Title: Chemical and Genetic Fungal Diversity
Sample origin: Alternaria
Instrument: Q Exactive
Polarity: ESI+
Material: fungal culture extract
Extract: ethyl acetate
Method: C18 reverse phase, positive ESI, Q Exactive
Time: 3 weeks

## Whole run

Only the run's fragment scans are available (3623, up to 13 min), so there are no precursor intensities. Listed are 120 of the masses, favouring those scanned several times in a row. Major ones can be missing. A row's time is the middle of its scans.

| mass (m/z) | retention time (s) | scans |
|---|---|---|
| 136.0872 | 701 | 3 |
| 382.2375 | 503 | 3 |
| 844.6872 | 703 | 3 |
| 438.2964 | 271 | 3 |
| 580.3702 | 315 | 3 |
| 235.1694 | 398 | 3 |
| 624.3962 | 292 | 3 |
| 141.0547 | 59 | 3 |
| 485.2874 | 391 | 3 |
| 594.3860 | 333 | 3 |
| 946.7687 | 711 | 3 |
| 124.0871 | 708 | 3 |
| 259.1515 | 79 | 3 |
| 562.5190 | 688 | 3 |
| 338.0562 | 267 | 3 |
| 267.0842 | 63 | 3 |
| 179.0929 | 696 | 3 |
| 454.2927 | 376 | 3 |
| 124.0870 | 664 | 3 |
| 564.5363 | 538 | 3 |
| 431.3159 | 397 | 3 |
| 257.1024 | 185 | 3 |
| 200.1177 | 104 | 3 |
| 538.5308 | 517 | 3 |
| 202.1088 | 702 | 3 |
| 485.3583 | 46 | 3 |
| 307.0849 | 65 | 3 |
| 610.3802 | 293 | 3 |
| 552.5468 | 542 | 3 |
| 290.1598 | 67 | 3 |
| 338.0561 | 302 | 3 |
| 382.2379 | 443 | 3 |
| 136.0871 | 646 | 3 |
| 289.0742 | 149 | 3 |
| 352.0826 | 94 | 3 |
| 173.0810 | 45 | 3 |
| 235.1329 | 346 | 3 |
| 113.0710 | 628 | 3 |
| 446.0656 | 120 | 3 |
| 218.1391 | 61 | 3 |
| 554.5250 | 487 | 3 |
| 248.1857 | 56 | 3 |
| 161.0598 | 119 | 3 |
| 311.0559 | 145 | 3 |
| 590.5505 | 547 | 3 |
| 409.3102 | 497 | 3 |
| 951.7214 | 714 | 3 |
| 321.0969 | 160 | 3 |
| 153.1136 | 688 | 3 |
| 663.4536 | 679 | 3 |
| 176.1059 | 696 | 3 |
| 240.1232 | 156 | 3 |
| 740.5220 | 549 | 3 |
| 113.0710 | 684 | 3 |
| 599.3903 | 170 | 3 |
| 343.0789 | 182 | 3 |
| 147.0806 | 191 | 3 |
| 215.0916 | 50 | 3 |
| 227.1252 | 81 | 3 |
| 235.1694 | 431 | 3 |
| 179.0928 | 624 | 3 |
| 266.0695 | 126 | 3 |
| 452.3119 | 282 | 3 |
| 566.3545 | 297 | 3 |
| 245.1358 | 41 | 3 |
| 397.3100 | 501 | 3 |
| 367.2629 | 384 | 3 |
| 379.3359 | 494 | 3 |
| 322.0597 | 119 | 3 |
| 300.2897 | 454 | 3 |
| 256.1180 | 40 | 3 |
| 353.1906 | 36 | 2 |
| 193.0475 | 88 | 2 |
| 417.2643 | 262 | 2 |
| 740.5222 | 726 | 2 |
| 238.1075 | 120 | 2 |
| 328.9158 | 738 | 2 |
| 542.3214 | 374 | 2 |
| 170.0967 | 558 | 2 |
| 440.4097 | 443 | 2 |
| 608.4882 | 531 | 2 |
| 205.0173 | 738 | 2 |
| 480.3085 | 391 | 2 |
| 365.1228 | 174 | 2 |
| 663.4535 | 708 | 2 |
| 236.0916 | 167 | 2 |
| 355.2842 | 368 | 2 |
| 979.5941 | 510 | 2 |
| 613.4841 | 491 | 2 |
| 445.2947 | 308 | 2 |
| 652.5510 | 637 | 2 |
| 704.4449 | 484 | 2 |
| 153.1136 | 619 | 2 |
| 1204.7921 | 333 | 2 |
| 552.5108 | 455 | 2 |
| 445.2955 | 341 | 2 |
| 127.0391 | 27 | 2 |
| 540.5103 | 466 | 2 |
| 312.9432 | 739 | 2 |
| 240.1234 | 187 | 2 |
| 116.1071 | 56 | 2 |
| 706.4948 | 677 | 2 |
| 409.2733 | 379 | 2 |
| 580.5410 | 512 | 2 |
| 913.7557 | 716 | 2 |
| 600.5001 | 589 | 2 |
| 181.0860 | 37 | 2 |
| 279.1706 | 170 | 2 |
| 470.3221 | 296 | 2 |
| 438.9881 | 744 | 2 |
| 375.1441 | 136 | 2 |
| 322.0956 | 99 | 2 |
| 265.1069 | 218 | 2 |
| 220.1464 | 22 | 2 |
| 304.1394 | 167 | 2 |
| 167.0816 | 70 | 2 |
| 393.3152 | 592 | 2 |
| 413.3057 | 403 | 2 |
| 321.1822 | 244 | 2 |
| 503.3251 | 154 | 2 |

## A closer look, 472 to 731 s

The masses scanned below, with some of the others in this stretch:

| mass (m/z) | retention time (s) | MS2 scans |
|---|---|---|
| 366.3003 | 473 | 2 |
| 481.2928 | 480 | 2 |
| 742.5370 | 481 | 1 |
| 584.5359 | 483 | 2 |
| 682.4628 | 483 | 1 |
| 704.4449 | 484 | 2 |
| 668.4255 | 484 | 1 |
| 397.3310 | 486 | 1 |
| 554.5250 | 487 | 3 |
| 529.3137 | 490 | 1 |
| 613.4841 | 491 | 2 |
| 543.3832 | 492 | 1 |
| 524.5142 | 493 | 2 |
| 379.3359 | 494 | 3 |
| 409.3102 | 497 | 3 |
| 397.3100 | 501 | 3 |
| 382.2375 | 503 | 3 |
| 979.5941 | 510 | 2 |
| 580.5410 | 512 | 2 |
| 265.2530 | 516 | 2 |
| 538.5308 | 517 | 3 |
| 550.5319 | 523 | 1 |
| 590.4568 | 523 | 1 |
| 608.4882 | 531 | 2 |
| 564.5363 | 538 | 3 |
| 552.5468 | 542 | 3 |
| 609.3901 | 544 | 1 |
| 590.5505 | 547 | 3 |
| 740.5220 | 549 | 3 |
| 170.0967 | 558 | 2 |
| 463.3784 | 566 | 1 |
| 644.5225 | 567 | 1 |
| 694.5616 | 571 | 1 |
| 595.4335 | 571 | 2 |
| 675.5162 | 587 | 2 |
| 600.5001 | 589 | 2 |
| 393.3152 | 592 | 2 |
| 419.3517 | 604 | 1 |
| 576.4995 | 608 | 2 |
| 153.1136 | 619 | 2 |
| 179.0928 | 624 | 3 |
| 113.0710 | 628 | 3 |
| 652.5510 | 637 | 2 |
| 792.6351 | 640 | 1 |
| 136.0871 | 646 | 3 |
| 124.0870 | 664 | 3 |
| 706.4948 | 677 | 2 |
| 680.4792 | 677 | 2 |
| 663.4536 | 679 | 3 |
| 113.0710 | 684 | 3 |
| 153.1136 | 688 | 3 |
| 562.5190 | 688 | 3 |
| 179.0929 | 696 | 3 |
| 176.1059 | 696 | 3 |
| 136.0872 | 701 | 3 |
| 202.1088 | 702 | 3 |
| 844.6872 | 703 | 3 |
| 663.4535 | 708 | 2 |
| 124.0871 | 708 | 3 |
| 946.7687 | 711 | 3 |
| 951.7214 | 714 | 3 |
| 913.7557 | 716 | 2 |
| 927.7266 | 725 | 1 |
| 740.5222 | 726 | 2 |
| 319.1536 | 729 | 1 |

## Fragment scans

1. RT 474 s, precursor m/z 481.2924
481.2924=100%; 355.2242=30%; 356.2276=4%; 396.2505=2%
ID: Ion C28H42NaO5+, likely [M+Na]+ of C28H42O5; structure open. Likely class: Prenol lipids.
Fragment ions:
- 355.2242: C21H32NaO3+ (C7H10O2 lost)
- 481.2924: C28H42NaO5+ precursor

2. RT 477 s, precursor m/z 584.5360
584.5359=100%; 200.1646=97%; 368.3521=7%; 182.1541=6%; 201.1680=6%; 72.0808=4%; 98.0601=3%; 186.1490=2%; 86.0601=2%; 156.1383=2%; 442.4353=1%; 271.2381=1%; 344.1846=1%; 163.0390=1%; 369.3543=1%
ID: Ion formula probably C34H70N3O4+. Another ion of the same compound would help confirm this.
Fragment ions:
- 182.1541: C11H20NO+
- 200.1646: C11H22NO2+
- 368.3521: C23H46NO2+
- 584.5359: C34H70N3O4+ precursor

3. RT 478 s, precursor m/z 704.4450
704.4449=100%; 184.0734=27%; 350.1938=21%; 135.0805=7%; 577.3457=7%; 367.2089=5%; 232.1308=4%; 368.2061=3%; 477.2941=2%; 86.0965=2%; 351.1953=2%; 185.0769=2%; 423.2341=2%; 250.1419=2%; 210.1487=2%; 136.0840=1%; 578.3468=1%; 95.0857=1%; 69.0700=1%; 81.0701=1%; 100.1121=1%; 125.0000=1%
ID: Fragments with one fitting formula: 135.0805 C9H11O+, 86.0965 C5H12N+. Tentative formulas, best first: C36H63N3NaO9+, score 0.49. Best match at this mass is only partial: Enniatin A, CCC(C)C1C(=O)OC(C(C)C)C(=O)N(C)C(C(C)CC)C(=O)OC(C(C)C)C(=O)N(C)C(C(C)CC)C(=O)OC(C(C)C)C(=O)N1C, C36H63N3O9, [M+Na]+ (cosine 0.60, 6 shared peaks).

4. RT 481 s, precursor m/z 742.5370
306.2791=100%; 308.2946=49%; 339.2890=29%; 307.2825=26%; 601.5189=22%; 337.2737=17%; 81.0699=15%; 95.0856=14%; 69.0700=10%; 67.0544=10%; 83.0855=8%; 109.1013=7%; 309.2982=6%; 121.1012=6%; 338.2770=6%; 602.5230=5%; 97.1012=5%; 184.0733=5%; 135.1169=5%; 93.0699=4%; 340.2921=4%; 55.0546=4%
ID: Tentatively LNAPE 18:1/N-18:2, CCCCCC=CCC=CCCCCCCCC(=O)NCCOP(=O)(O)OCC(O)COC(=O)CCCCCCCC=CCCCCCCCC or a related isomer (C41H76NO8P, [M+H]+). Likely class: Glycerophospholipids.
Fragment ions:
- 67.0544: C5H7+
- 69.0700: C5H9+
- 81.0699: C6H9+
- 83.0855: C6H11+
- 93.0699: C7H9+
- 95.0856: C7H11+
- 97.1012: C7H13+
- 109.1013: C8H13+
- 135.1169: C10H15+
- 184.0733: C5H15NO4P+
- 306.2791: C20H36NO+
- 308.2946: C20H38NO+
- 337.2737: C21H37O3+
- 339.2890: C21H39O3+
- 601.5189: C39H69O4+ (C2H8NO4P lost)

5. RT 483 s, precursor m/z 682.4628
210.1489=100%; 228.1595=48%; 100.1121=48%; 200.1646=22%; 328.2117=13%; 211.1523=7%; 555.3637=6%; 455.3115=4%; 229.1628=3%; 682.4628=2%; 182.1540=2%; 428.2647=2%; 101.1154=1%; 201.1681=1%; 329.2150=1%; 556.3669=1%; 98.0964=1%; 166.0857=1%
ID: [M+H]+, C36H63N3O9, CCC(C)C1C(=O)OC(C(C)C)C(=O)N(C)C(C(C)CC)C(=O)OC(C(C)C)C(=O)N(C)C(C(C)CC)C(=O)OC(C(C)C)C(=O)N1C, Enniatin A [level 2] Stereochemistry is not determined. (Organic acids and derivatives / Peptidomimetics).
Fragment ions:
- 98.0964: C6H12N+
- 100.1121: C6H14N+
- 166.0857: C9H12NO2+
- 182.1540: C11H20NO+
- 200.1646: C11H22NO2+
- 210.1489: C12H20NO2+
- 228.1595: C12H22NO3+
- 328.2117: C17H30NO5+
- 428.2647: C22H38NO7+
- 455.3115: C24H43N2O6+
- 555.3637: C29H51N2O8+ (C7H13NO lost)
- 682.4628: C36H64N3O9+ precursor

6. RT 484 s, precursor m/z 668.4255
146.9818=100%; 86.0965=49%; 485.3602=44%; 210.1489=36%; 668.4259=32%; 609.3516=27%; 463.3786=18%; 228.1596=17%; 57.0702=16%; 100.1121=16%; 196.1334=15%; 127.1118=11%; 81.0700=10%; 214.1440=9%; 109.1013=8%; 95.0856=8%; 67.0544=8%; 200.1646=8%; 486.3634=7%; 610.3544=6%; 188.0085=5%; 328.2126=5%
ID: Losses from the precursor: C3H9N to 609.3516. Fragments with one fitting formula: 127.1118 C8H15O+, 109.1013 C8H13+, 100.1121 C6H14N+, 95.0856 C7H11+, 86.0965 C5H12N+, 81.0700 C6H9+, 67.0544 C5H7+, 57.0702 C4H9+. Often a marker: 86.0965 (leucine or isoleucine immonium); isomers are possible. No formula scored well. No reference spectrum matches.

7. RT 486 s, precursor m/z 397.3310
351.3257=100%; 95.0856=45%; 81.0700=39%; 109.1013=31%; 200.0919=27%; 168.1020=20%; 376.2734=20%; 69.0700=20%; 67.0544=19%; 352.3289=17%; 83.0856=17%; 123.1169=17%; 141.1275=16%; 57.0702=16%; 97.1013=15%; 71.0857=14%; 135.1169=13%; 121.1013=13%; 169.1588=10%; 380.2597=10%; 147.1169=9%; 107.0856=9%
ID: Ion formula probably C24H45O4+.
Fragment ions:
- 57.0702: C4H9+
- 67.0544: C5H7+
- 69.0700: C5H9+
- 71.0857: C5H11+
- 81.0700: C6H9+
- 83.0856: C6H11+
- 95.0856: C7H11+
- 97.1013: C7H13+
- 107.0856: C8H11+
- 109.1013: C8H13+
- 123.1169: C9H15+
- 135.1169: C10H15+
- 141.1275: C9H17O+
- 147.1169: C11H15+
- 169.1588: C11H21O+
- 351.3257: C23H43O2+ (CH2O2 lost)

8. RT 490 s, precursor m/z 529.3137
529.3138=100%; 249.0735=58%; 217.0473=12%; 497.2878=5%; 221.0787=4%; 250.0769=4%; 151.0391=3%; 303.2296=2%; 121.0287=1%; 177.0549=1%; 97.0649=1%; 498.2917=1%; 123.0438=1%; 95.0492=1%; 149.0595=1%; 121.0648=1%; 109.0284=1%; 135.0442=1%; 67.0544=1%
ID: Ion C29H46NaO7+, likely [M+Na]+ of C29H46O7; structure open.
Fragment ions:
- 151.0391: C8H7O3+
- 217.0473: C10H10NaO4+
- 221.0787: C10H14NaO4+
- 249.0735: C11H14NaO5+
- 303.2296: C18H32NaO2+
- 497.2878: C28H42NaO6+ (CH4O lost)
- 529.3138: C29H46NaO7+ precursor

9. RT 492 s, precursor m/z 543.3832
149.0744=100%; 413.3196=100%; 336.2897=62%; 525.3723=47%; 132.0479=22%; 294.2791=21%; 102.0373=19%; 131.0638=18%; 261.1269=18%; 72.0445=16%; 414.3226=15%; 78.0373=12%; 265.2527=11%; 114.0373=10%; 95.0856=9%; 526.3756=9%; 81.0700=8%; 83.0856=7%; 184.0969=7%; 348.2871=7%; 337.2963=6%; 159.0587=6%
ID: Ion C29H55N2O5S+, likely [M+H]+ of C29H54N2O5S; structure open.
Fragment ions:
- 72.0445: C3H6NO+
- 78.0373: C2H8NS+
- 81.0700: C6H9+
- 83.0856: C6H11+
- 95.0856: C7H11+
- 102.0373: C4H8NS+
- 114.0373: C5H8NS+
- 131.0638: C5H11N2S+
- 132.0479: C5H10NOS+
- 149.0744: C5H13N2OS+
- 159.0587: C6H11N2OS+
- 184.0969: C9H14NO3+
- 265.2527: C18H33O+
- 294.2791: C19H36NO+
- 336.2897: C21H38NO2+
- 413.3196: C23H45N2O2S+ (C6H10O3 lost)
- 525.3723: C29H53N2O4S+ (H2O lost)
Chance of each structure for C29H54N2O5S [M+H]+:
- 0.11 CCCCCCCCC=CCCCCCCCC(=O)SCCNC(=O)CCNC(=O)C(O)C(C)(C)CO (in silico)
- 0.89 other

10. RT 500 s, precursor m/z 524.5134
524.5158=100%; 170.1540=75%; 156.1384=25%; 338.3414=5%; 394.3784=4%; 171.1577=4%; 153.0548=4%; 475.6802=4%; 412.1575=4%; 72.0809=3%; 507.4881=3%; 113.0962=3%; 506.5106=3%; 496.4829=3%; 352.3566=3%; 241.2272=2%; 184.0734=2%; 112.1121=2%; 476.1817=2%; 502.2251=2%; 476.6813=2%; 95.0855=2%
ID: Ion C32H66N3O2+, likely [M+H]+ of C32H65N3O2; structure open. Likely class: Fatty Acyls.
Fragment ions:
- 72.0809: C4H10N+
- 113.0962: C7H13O+
- 156.1384: C9H18NO+
- 170.1540: C10H20NO+
- 338.3414: C22H44NO+ (C10H22N2O lost)
- 394.3784: C24H48N3O+ (C8H18O lost)
- 507.4881: C32H63N2O2+ (NH3 lost)
- 524.5158: C32H66N3O2+ precursor

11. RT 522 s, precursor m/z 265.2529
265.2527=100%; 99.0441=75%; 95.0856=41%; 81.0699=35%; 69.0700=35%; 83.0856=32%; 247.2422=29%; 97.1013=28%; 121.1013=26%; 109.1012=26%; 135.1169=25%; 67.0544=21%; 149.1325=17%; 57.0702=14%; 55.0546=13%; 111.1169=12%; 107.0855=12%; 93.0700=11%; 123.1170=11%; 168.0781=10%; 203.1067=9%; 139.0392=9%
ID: Composition C18H33O+; not identified further. Likely class: Fatty Acyls.
Fragment ions:
- 55.0546: C4H7+
- 57.0702: C4H9+
- 67.0544: C5H7+ (C13H26O lost)
- 69.0700: C5H9+ (C13H24O lost)
- 81.0699: C6H9+ (C12H24O lost)
- 83.0856: C6H11+ (C12H22O lost)
- 93.0700: C7H9+ (C11H24O lost)
- 95.0856: C7H11+ (C11H22O lost)
- 97.1013: C7H13+ (C11H20O lost)
- 107.0855: C8H11+ (C10H22O lost)
- 109.1012: C8H13+ (C10H20O lost)
- 111.1169: C8H15+ (C10H18O lost)
- 123.1170: C9H15+ (C9H18O lost)
- 135.1169: C10H15+ (C8H18O lost)
- 149.1325: C11H17+ (C7H16O lost)
- 247.2422: C18H31+ (H2O lost)
- 265.2527: C18H33O+ precursor

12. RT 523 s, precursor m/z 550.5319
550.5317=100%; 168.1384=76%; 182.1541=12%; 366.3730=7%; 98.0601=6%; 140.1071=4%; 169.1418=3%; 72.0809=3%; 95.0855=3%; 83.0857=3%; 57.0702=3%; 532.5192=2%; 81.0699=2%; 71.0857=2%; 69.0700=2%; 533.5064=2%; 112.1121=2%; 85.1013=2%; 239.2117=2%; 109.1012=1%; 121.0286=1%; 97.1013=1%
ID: Ion C34H68N3O2+, likely [M+H]+ of C34H67N3O2; structure open.
Fragment ions:
- 98.0601: C5H8NO+
- 140.1071: C8H14NO+
- 168.1384: C10H18NO+
- 182.1541: C11H20NO+
- 366.3730: C24H48NO+ (C10H20N2O lost)
- 550.5317: C34H68N3O2+ precursor

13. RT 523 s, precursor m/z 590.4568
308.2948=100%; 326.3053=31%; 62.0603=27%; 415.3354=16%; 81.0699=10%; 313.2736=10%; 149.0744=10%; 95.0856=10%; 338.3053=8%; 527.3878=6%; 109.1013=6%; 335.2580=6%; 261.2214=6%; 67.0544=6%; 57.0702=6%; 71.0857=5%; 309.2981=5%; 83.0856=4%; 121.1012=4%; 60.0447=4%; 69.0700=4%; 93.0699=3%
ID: Tentative formulas, best first: C39H60NO3+, score 0.80. Under C39H60NO3+: peaks explained: 527.3878 C37H51O2+, 415.3354 C31H43+, 338.3053 C21H40NO2+, 335.2580 C21H35O3+, 326.3053 C20H40NO2+, 313.2736 C19H37O3+, 308.2948 C20H38NO+, 261.2214 C18H29O+, 109.1013 C8H13+, 95.0856 C7H11+, 83.0856 C6H11+, 81.0699 C6H9+, 71.0857 C5H11+, 67.0544 C5H7+, 62.0603 C2H8NO+, 60.0447 C2H6NO+, 57.0702 C4H9+. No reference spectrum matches.

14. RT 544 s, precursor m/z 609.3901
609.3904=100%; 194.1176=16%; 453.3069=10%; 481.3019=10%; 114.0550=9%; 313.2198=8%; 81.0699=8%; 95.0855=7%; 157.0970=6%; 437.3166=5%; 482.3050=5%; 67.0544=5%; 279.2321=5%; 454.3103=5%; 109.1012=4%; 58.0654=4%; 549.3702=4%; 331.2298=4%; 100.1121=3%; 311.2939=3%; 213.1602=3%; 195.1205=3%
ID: Losses from the precursor: C2H4O2 to 549.3702. Fragments with one fitting formula: 157.0970 C7H13N2O2+, 114.0550 C5H8NO2+, 109.1012 C8H13+, 100.1121 C6H14N+, 95.0855 C7H11+, 81.0699 C6H9+, 67.0544 C5H7+, 58.0654 C3H8N+. No formula scored well. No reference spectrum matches.

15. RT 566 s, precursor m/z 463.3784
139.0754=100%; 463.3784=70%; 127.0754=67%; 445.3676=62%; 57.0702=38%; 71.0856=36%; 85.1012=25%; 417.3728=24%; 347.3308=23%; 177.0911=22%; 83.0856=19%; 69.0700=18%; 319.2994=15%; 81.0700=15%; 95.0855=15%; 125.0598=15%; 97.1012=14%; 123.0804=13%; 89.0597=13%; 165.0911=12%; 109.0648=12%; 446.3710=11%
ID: Composition C29H51O4+; not identified further.
Fragment ions:
- 57.0702: C4H9+
- 69.0700: C5H9+
- 71.0856: C5H11+
- 81.0700: C6H9+
- 83.0856: C6H11+
- 85.1012: C6H13+
- 95.0855: C7H11+
- 97.1012: C7H13+
- 109.0648: C7H9O+
- 123.0804: C8H11O+
- 125.0598: C7H9O2+
- 127.0754: C7H11O2+
- 139.0754: C8H11O2+
- 165.0911: C10H13O2+
- 177.0911: C11H13O2+
- 319.2994: C22H39O+ (C7H12O3 lost)
- 347.3308: C24H43O+ (C5H8O3 lost)
- 417.3728: C28H49O2+ (CH2O2 lost)
- 445.3676: C29H49O3+ (H2O lost)
- 463.3784: C29H51O4+ precursor

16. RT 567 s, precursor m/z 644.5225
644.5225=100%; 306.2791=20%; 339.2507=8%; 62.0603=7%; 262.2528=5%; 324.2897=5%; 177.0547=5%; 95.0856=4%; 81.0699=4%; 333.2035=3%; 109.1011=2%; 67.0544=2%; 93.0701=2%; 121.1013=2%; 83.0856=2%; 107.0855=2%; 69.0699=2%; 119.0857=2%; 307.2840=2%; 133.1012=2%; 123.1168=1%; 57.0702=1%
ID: Composition C38H71NNaO5+; not identified further. Likely class: Fatty Acyls. Another ion of the same compound would help confirm this.
Fragment ions:
- 57.0702: C4H9+
- 62.0603: C2H8NO+
- 67.0544: C5H7+
- 69.0699: C5H9+
- 81.0699: C6H9+
- 83.0856: C6H11+
- 93.0701: C7H9+
- 95.0856: C7H11+
- 107.0855: C8H11+
- 109.1011: C8H13+
- 119.0857: C9H11+
- 123.1168: C9H15+
- 133.1012: C10H13+
- 177.0547: C10H9O3+
- 262.2528: C18H32N+
- 306.2791: C20H36NO+
- 324.2897: C20H38NO2+
- 333.2035: C18H30NaO4+
- 339.2507: C18H36NaO4+
- 644.5225: C38H71NNaO5+ precursor

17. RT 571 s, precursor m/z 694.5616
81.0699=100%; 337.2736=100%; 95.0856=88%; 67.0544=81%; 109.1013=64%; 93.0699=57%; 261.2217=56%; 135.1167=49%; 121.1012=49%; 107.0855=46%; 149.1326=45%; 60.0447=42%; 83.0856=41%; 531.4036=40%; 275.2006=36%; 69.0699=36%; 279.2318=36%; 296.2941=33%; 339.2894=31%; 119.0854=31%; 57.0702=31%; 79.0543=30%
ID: Ion C41H76NO7+; neutral C41H75NO7, RDBE 5; structure open.
Fragment ions:
- 57.0702: C4H9+
- 60.0447: C2H6NO+
- 67.0544: C5H7+
- 69.0699: C5H9+
- 79.0543: C6H7+
- 81.0699: C6H9+
- 83.0856: C6H11+
- 93.0699: C7H9+
- 95.0856: C7H11+
- 107.0855: C8H11+
- 109.1013: C8H13+
- 119.0854: C9H11+
- 135.1167: C10H15+
- 149.1326: C11H17+
- 261.2217: C18H29O+
- 275.2006: C18H27O2+
- 279.2318: C18H31O2+
- 296.2941: C19H38NO+
- 337.2736: C21H37O3+
- 339.2894: C21H39O3+

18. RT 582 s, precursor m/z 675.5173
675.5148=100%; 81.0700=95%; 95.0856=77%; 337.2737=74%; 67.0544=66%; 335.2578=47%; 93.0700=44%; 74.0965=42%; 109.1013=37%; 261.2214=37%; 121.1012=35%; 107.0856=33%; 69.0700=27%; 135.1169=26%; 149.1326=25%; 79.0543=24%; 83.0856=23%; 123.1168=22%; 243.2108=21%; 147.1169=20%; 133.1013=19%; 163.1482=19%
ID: Ion formula probably C39H72NaO7+.
Fragment ions:
- 67.0544: C5H7+
- 69.0700: C5H9+
- 79.0543: C6H7+
- 81.0700: C6H9+
- 83.0856: C6H11+
- 93.0700: C7H9+
- 95.0856: C7H11+
- 107.0856: C8H11+
- 109.1013: C8H13+
- 123.1168: C9H15+
- 133.1013: C10H13+
- 135.1169: C10H15+
- 147.1169: C11H15+
- 149.1326: C11H17+
- 163.1482: C12H19+
- 243.2108: C18H27+
- 261.2214: C18H29O+
- 335.2578: C21H35O3+
- 337.2737: C21H37O3+
- 675.5148: C39H72NaO7+ precursor

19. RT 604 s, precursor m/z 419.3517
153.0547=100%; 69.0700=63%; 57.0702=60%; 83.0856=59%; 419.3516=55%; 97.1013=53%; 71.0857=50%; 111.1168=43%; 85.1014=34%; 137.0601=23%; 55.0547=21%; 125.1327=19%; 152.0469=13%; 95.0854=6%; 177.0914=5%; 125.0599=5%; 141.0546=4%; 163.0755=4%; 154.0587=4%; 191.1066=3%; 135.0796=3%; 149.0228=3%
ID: Ion formula probably C27H47O3+. This scan alone may not settle the call.
Fragment ions:
- 55.0547: C4H7+
- 57.0702: C4H9+
- 69.0700: C5H9+
- 71.0857: C5H11+
- 83.0856: C6H11+
- 85.1014: C6H13+
- 95.0854: C7H11+
- 97.1013: C7H13+
- 111.1168: C8H15+
- 125.0599: C7H9O2+
- 125.1327: C9H17+
- 137.0601: C8H9O2+
- 141.0546: C7H9O3+
- 152.0469: C8H8O3+•
- 153.0547: C8H9O3+
- 163.0755: C10H11O2+
- 177.0914: C11H13O2+
- 419.3516: C27H47O3+ precursor

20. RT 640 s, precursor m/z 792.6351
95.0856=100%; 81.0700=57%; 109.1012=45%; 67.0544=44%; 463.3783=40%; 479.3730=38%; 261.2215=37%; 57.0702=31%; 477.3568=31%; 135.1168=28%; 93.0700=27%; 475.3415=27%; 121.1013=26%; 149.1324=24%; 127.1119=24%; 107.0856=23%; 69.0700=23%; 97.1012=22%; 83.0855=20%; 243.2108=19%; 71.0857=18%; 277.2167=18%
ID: Fragments with one fitting formula: 149.1324 C11H17+, 135.1168 C10H15+, 127.1119 C8H15O+, 109.1012 C8H13+, 107.0856 C8H11+, 97.1012 C7H13+, 95.0856 C7H11+, 93.0700 C7H9+, 83.0855 C6H11+, 81.0700 C6H9+, 71.0857 C5H11+, 69.0700 C5H9+, 67.0544 C5H7+, 57.0702 C4H9+. No formula scored well. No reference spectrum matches.

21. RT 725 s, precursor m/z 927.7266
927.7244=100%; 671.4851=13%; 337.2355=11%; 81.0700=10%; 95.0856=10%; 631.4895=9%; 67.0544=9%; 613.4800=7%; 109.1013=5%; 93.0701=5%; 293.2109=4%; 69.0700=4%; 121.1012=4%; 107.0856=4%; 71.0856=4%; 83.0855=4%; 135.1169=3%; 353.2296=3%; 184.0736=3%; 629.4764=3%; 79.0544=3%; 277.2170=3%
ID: Fragments with one fitting formula: 135.1169 C10H15+, 109.1013 C8H13+, 107.0856 C8H11+, 95.0856 C7H11+, 93.0701 C7H9+, 83.0855 C6H11+, 81.0700 C6H9+, 79.0544 C6H7+, 71.0856 C5H11+, 69.0700 C5H9+, 67.0544 C5H7+. No formula scored well. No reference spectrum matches.

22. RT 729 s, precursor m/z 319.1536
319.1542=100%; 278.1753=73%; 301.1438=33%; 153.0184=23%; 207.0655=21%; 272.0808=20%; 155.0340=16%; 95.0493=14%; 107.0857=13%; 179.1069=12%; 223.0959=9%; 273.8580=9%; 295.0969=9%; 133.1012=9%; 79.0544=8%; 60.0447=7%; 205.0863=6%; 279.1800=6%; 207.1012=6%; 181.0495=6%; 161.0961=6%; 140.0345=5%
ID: Ion C18H23O5+, likely [M+H]+ of C18H22O5; structure open.
Fragment ions:
- 79.0544: C6H7+
- 95.0493: C6H7O+
- 107.0857: C8H11+
- 133.1012: C10H13+ (C8H10O5 lost)
- 153.0184: C7H5O4+ (C11H18O lost)
- 155.0340: C7H7O4+ (C11H16O lost)
- 161.0961: C11H13O+ (C7H10O4 lost)
- 179.1069: C11H15O2+ (C7H8O3 lost)
- 181.0495: C9H9O4+ (C9H14O lost)
- 205.0863: C12H13O3+ (C6H10O2 lost)
- 207.0655: C11H11O4+ (C7H12O lost)
- 207.1012: C12H15O3+ (C6H8O2 lost)
- 223.0959: C12H15O4+ (C6H8O lost)
- 301.1438: C18H21O4+ (H2O lost)
- 319.1542: C18H23O5+ precursor

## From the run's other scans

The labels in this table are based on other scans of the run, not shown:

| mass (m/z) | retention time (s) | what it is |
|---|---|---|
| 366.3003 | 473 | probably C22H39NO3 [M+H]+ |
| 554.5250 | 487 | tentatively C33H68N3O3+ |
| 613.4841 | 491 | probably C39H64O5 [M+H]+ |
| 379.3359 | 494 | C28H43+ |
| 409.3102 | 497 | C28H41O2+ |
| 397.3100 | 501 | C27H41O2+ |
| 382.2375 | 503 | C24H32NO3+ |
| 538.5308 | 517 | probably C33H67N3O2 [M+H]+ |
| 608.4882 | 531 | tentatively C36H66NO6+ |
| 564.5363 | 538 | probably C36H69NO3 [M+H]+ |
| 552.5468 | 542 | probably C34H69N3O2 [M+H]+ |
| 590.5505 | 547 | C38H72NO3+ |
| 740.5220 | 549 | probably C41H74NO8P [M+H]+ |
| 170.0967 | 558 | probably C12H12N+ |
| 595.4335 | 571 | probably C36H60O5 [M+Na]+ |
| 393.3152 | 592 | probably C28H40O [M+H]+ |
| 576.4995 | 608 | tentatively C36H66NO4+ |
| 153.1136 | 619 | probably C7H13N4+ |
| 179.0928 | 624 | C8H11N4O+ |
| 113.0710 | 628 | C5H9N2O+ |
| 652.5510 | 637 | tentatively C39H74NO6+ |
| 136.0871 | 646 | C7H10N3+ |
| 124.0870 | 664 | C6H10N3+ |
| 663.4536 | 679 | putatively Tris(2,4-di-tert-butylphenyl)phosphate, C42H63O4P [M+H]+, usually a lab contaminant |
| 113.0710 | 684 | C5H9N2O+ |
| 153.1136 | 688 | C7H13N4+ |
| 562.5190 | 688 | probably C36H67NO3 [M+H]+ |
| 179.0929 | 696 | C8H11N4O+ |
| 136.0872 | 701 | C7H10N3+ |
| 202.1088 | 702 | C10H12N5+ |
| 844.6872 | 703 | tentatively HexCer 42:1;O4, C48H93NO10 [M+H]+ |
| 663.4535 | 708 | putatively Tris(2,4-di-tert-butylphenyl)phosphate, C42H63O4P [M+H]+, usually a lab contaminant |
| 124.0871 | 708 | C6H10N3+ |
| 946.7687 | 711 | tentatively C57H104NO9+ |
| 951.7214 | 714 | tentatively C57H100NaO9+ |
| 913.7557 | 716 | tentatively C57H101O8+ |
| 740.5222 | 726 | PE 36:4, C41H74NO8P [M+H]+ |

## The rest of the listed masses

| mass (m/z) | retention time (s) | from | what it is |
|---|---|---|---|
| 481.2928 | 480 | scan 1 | probably C28H42O5 [M+Na]+ |
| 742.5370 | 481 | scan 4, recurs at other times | tentatively LNAPE 18:1/N-18:2 or an isomer, C41H76NO8P [M+H]+ (perhaps background, or a peak's tail) |
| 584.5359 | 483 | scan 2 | tentatively C34H70N3O4+ |
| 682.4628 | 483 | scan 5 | putatively Enniatin A or an isomer, C36H63N3O9 [M+H]+ |
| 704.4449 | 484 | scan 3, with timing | probably [M+Na]+ of the molecule that gives 682.4628 (putatively Enniatin A or an isomer) |
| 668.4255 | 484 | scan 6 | unknown |
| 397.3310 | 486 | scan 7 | tentatively C24H45O4+ |
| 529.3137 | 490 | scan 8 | probably C29H46O7 [M+Na]+ |
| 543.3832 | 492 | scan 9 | probably C29H54N2O5S [M+H]+ |
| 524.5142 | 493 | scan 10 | probably C32H65N3O2 [M+H]+ |
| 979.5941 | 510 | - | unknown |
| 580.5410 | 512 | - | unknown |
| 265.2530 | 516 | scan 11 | C18H33O+ |
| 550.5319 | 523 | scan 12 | probably C34H67N3O2 [M+H]+ |
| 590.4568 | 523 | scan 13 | unknown |
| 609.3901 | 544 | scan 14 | unknown |
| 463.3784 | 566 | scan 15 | C29H51O4+ |
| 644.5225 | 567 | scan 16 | probably C38H71NNaO5+ |
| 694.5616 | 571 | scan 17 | C41H76NO7+ |
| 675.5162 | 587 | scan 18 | tentatively C39H72NaO7+ |
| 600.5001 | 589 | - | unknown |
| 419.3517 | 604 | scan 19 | tentatively C27H47O3+ |
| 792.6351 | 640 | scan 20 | unknown |
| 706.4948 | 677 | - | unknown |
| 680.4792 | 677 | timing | probably [M+NH4]+ of the molecule that gives 663.4536 (putatively Tris(2,4-di-tert-butylphenyl)phosphate), usually a lab contaminant |
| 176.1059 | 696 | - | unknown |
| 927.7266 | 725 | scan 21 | unknown |
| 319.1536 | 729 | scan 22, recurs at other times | probably C18H22O5 [M+H]+ (perhaps background, or a peak's tail) |

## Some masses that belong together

- At 483 s, 2 masses probably come from one molecule, putatively Enniatin A or an isomer (C36H63N3O9): 682.4628 [M+H]+ and 704.4449 [M+Na]+.
- At 679 s, 2 masses probably come from one molecule, putatively Tris(2,4-di-tert-butylphenyl)phosphate (C42H63O4P), usually a lab contaminant: 663.4536 [M+H]+ and 680.4792 [M+NH4]+.